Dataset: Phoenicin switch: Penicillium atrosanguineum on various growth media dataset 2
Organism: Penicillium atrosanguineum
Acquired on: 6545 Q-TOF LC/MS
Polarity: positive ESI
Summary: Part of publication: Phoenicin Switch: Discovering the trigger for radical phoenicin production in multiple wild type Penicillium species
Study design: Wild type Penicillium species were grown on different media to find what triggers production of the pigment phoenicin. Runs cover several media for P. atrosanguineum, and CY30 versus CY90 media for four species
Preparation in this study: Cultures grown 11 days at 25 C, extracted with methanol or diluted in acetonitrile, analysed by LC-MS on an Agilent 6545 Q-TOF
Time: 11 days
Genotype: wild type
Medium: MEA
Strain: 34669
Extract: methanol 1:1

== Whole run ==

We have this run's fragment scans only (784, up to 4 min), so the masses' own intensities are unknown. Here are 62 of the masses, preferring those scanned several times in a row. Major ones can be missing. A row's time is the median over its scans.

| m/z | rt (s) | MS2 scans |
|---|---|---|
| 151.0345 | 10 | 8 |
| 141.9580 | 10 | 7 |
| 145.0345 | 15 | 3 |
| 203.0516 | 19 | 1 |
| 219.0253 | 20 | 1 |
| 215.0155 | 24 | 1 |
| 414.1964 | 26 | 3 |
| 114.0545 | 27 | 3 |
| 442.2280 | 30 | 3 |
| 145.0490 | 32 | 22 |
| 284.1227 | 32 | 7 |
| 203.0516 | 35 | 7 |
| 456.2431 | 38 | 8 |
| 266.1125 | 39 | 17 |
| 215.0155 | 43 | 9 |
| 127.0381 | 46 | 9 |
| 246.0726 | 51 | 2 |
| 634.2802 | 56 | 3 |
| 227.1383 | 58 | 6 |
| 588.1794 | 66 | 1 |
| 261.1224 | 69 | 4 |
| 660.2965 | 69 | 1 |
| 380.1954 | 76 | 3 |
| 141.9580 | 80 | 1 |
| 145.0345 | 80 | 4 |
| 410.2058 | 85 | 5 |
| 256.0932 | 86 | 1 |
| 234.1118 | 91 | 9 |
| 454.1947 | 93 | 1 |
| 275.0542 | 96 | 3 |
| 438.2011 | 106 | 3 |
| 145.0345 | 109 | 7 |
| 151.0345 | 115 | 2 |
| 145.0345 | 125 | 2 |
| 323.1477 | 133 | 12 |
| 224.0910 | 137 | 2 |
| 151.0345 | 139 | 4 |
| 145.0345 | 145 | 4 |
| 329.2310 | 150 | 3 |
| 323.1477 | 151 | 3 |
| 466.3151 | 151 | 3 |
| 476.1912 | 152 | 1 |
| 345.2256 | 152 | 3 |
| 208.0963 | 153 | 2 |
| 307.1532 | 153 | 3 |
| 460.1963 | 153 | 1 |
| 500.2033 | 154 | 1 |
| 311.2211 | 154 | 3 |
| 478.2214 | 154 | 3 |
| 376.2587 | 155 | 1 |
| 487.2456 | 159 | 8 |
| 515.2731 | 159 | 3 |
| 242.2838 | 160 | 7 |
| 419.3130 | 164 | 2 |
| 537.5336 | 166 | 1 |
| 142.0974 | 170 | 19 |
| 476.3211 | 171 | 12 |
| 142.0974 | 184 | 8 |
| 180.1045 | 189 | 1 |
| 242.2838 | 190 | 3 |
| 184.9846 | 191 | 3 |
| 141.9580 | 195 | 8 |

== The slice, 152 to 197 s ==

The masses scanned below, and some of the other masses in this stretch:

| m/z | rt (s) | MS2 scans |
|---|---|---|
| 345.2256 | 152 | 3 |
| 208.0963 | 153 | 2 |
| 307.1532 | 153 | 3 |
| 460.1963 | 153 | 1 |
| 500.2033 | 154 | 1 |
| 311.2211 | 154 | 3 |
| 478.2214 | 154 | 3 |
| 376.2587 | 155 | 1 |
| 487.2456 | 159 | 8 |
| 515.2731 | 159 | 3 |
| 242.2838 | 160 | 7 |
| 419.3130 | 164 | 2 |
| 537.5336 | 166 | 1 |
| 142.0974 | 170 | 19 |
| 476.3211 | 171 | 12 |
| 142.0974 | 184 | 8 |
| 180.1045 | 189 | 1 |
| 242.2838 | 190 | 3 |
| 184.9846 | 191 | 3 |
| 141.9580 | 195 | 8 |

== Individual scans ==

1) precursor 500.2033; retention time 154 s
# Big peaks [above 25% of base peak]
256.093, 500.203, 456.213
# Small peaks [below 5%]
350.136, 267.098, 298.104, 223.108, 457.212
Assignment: C28H31NNaO6+; most likely C28H31NO6 as [M+Na]+. No structure assigned. This ion alone may not settle the call. Confidence 0.75.
Fragment ions:
- 500.203 C28H31NNaO6+ precursor
- 456.213 C27H31NNaO4+ (loss of CO2)

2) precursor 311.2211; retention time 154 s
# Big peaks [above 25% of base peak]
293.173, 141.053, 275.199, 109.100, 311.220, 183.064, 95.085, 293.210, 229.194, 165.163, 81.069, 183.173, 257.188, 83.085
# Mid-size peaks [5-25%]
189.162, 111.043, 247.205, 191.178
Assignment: The ion is C18H31O4+. Confidence 0.93.
Fragment ions:
- 311.220 C18H31O4+ precursor
- 293.210 C18H29O3+ (loss of H2O)
- 275.199 C18H27O2+ (loss of 2 H2O)
- 257.188 C18H25O+ (loss of 3 H2O)
- 247.205 C17H27O+ (loss of CH2O2 + H2O)
- 229.194 C17H25+
- 191.178 C14H23+
- 189.162 C14H21+
- 183.173 C12H23O+
- 183.064 C9H11O4+
- 165.163 C12H21+
- 141.053 C7H9O3+
- 111.043 C6H7O2+
- 109.100 C8H13+
- 95.085 C7H11+
- 83.085 C6H11+
- 81.069 C6H9+

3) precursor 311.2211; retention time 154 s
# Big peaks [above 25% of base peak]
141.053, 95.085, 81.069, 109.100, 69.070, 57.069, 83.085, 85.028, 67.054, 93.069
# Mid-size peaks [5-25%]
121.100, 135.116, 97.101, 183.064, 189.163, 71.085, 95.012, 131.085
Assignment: The ion is C18H31O4+. Confidence 0.99.
Fragment ions:
- 189.163 C14H21+
- 183.064 C9H11O4+
- 141.053 C7H9O3+
- 135.116 C10H15+
- 131.085 C10H11+
- 121.100 C9H13+
- 109.100 C8H13+
- 97.101 C7H13+
- 95.085 C7H11+
- 95.012 C5H3O2+
- 93.069 C7H9+
- 85.028 C4H5O2+
- 83.085 C6H11+
- 81.069 C6H9+
- 71.085 C5H11+
- 69.070 C5H9+
- 67.054 C5H7+
- 57.069 C4H9+

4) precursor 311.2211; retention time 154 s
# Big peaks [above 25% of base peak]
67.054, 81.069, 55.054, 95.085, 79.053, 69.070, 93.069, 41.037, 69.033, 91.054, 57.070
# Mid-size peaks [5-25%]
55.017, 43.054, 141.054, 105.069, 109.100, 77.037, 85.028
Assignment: The ion is C18H31O4+. Confidence 1.00.
Candidates for C18H30O4 [M+H]+, with the chance of each:
- Sterebin A, CC(=O)C=CC1C(C)(O)C(O)C(O)C2C(C)(C)CCCC21C, p=0.23
- other, p=0.77
Fragment ions:
- 141.054 C7H9O3+
- 109.100 C8H13+
- 105.069 C8H9+
- 95.085 C7H11+
- 93.069 C7H9+
- 91.054 C7H7+
- 85.028 C4H5O2+
- 81.069 C6H9+
- 79.053 C6H7+
- 77.037 C6H5+
- 69.070 C5H9+
- 69.033 C4H5O+
- 67.054 C5H7+
- 57.070 C4H9+
- 55.054 C4H7+
- 55.017 C3H3O+
- 43.054 C3H7+
- 41.037 C3H5+

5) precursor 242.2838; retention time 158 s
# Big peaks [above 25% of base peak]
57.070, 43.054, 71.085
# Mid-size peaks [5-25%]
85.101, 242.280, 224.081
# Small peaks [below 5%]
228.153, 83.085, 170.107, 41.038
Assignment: The ion is C16H36N+. Confidence 1.00. Class: Organonitrogen compounds.
Fragment ions:
- 85.101 C6H13+
- 71.085 C5H11+
- 57.070 C4H9+
- 43.054 C3H7+

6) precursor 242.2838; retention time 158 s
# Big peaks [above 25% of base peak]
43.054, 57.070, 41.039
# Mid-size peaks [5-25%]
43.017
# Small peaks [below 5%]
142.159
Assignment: The ion is C16H36N+. Confidence 1.00. Class: Organonitrogen compounds.
Fragment ions:
- 57.070 C4H9+
- 43.054 C3H7+
- 41.039 C3H5+

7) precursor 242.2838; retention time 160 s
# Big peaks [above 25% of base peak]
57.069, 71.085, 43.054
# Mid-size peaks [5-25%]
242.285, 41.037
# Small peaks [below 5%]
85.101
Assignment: The ion is C16H36N+. Confidence 1.00. Class: Organonitrogen compounds.
Fragment ions:
- 242.285 C16H36N+ precursor
- 71.085 C5H11+
- 57.069 C4H9+
- 43.054 C3H7+
- 41.037 C3H5+

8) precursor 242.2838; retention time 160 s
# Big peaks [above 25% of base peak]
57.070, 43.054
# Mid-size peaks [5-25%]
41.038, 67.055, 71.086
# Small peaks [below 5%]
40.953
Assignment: The ion is C16H36N+. Confidence 1.00. Class: Organonitrogen compounds.
Fragment ions:
- 71.086 C5H11+
- 57.070 C4H9+
- 43.054 C3H7+
- 41.038 C3H5+

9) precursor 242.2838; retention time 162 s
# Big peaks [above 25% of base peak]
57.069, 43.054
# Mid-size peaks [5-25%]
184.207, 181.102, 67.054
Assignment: The ion is C16H36N+. Confidence 1.00. Class: Organonitrogen compounds.
Fragment ions:
- 184.207 C12H26N+ (loss of C4H10)
- 57.069 C4H9+
- 43.054 C3H7+

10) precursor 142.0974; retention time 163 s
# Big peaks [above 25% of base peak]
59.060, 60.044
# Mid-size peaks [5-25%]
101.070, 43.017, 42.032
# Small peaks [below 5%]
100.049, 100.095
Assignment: C6H12N3O+; most likely C6H11N3O as [M+H]+. No structure assigned. Confidence 0.93. Class: Carboxylic acids and derivatives.
Fragment ions:
- 101.070 C4H9N2O+ (loss of C2H3N)
- 100.049 C3H6N3O+ (loss of C3H6)
- 60.044 C2H6NO+ (loss of C4H6N2)
- 59.060 C2H7N2+ (loss of C4H5NO)
- 43.017 C2H3O+ (loss of C4H9N3)
- 42.032 C2H4N+

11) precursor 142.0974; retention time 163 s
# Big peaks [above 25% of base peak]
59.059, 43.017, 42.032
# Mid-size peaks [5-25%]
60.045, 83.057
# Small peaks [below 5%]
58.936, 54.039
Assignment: C6H12N3O+; most likely C6H11N3O as [M+H]+. No structure assigned. Confidence 0.93.
Fragment ions:
- 60.045 C2H6NO+ (loss of C4H6N2)
- 59.059 C2H7N2+ (loss of C4H5NO)
- 43.017 C2H3O+ (loss of C4H9N3)
- 42.032 C2H4N+

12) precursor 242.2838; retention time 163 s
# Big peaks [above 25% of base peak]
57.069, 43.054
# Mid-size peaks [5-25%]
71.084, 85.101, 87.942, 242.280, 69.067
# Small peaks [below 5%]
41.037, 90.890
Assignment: The ion is C16H36N+. Confidence 1.00. Class: Organonitrogen compounds.
Fragment ions:
- 85.101 C6H13+
- 71.084 C5H11+
- 57.069 C4H9+
- 43.054 C3H7+

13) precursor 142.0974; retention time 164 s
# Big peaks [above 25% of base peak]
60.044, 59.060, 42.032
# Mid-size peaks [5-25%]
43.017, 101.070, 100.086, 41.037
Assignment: C6H12N3O+; most likely C6H11N3O as [M+H]+. No structure assigned. Confidence 0.90.
Fragment ions:
- 101.070 C4H9N2O+ (loss of C2H3N)
- 100.086 C4H10N3+ (loss of C2H2O)
- 60.044 C2H6NO+ (loss of C4H6N2)
- 59.060 C2H7N2+ (loss of C4H5NO)
- 43.017 C2H3O+ (loss of C4H9N3)
- 42.032 C2H4N+
- 41.037 C3H5+

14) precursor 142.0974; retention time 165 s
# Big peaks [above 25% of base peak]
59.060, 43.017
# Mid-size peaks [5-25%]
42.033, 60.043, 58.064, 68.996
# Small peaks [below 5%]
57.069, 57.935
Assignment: C6H12N3O+; most likely C6H11N3O as [M+H]+. No structure assigned. Confidence 0.93.
Fragment ions:
- 60.043 C2H6NO+ (loss of C4H6N2)
- 59.060 C2H7N2+ (loss of C4H5NO)
- 58.064 C3H8N+ (loss of C3H4N2O)
- 43.017 C2H3O+ (loss of C4H9N3)
- 42.033 C2H4N+

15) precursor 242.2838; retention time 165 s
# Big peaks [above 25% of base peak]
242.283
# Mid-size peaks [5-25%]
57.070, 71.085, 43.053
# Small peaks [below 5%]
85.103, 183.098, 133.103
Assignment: The ion is C16H36N+. Confidence 1.00. Class: Organonitrogen compounds.
Fragment ions:
- 242.283 C16H36N+ precursor
- 85.103 C6H13+
- 71.085 C5H11+
- 57.070 C4H9+
- 43.053 C3H7+

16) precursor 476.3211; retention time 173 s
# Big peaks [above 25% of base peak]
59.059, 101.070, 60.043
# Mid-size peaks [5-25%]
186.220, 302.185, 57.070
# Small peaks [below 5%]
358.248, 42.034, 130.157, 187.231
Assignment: Unknown.

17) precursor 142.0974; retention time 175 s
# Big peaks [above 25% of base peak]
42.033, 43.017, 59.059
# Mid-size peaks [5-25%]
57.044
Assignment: C6H12N3O+; most likely C6H11N3O as [M+H]+. No structure assigned. Confidence 0.87.
Fragment ions:
- 59.059 C2H7N2+ (loss of C4H5NO)
- 57.044 C2H5N2+ (loss of C4H7NO)
- 43.017 C2H3O+ (loss of C4H9N3)
- 42.033 C2H4N+

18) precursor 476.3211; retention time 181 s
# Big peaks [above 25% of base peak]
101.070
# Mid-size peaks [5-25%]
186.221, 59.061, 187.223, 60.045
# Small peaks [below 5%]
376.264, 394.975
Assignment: Unknown.

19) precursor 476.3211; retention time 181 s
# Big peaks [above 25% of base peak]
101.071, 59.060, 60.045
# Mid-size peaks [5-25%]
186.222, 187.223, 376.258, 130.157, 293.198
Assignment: Unknown.

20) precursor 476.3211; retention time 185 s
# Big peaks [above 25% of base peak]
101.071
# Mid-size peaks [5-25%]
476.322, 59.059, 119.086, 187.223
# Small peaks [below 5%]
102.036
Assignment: Not annotated.

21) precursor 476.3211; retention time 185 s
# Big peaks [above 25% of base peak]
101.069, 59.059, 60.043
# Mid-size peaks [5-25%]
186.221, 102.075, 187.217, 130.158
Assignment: No annotation.

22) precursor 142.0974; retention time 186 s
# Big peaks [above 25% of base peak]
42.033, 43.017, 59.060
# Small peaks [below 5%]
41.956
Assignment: C6H12N3O+; most likely C6H11N3O as [M+H]+. No structure assigned. Confidence 0.87.
Fragment ions:
- 59.060 C2H7N2+ (loss of C4H5NO)
- 43.017 C2H3O+ (loss of C4H9N3)
- 42.033 C2H4N+

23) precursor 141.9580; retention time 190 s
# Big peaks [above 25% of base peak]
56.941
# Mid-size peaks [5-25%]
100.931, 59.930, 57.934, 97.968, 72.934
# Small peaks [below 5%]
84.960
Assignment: Reads as inorganic or metal-containing ion. Confidence 0.80.

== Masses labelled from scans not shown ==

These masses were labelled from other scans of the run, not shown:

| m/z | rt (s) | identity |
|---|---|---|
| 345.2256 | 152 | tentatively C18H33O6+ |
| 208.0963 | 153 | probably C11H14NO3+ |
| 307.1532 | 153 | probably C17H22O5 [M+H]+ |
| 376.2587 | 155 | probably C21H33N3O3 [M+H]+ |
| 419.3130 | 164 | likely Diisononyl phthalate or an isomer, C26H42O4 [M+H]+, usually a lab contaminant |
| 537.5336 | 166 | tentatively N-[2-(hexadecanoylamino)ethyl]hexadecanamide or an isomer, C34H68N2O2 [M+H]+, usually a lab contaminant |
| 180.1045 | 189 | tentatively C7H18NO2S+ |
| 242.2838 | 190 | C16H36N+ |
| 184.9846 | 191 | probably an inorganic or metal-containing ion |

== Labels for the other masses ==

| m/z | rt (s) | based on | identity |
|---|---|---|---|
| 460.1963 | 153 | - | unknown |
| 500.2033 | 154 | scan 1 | probably C28H31NO6 [M+Na]+ |
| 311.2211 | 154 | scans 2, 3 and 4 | C18H31O4+ |
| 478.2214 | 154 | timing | probably [M+H]+ of the molecule that gives 500.2033 (C28H31NO6) |
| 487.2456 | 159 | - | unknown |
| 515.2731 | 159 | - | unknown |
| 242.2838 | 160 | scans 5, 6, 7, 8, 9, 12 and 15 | C16H36N+ |
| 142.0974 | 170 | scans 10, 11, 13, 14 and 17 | probably C6H11N3O [M+H]+ |
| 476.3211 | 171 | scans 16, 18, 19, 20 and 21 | unknown |
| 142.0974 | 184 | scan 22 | probably C6H11N3O [M+H]+ |
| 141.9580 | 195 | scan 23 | probably an inorganic or metal-containing ion |

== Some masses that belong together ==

- At 154 s, 2 masses probably come from one molecule, C28H31NO6: 500.2033 [M+Na]+ and 478.2214 [M+H]+.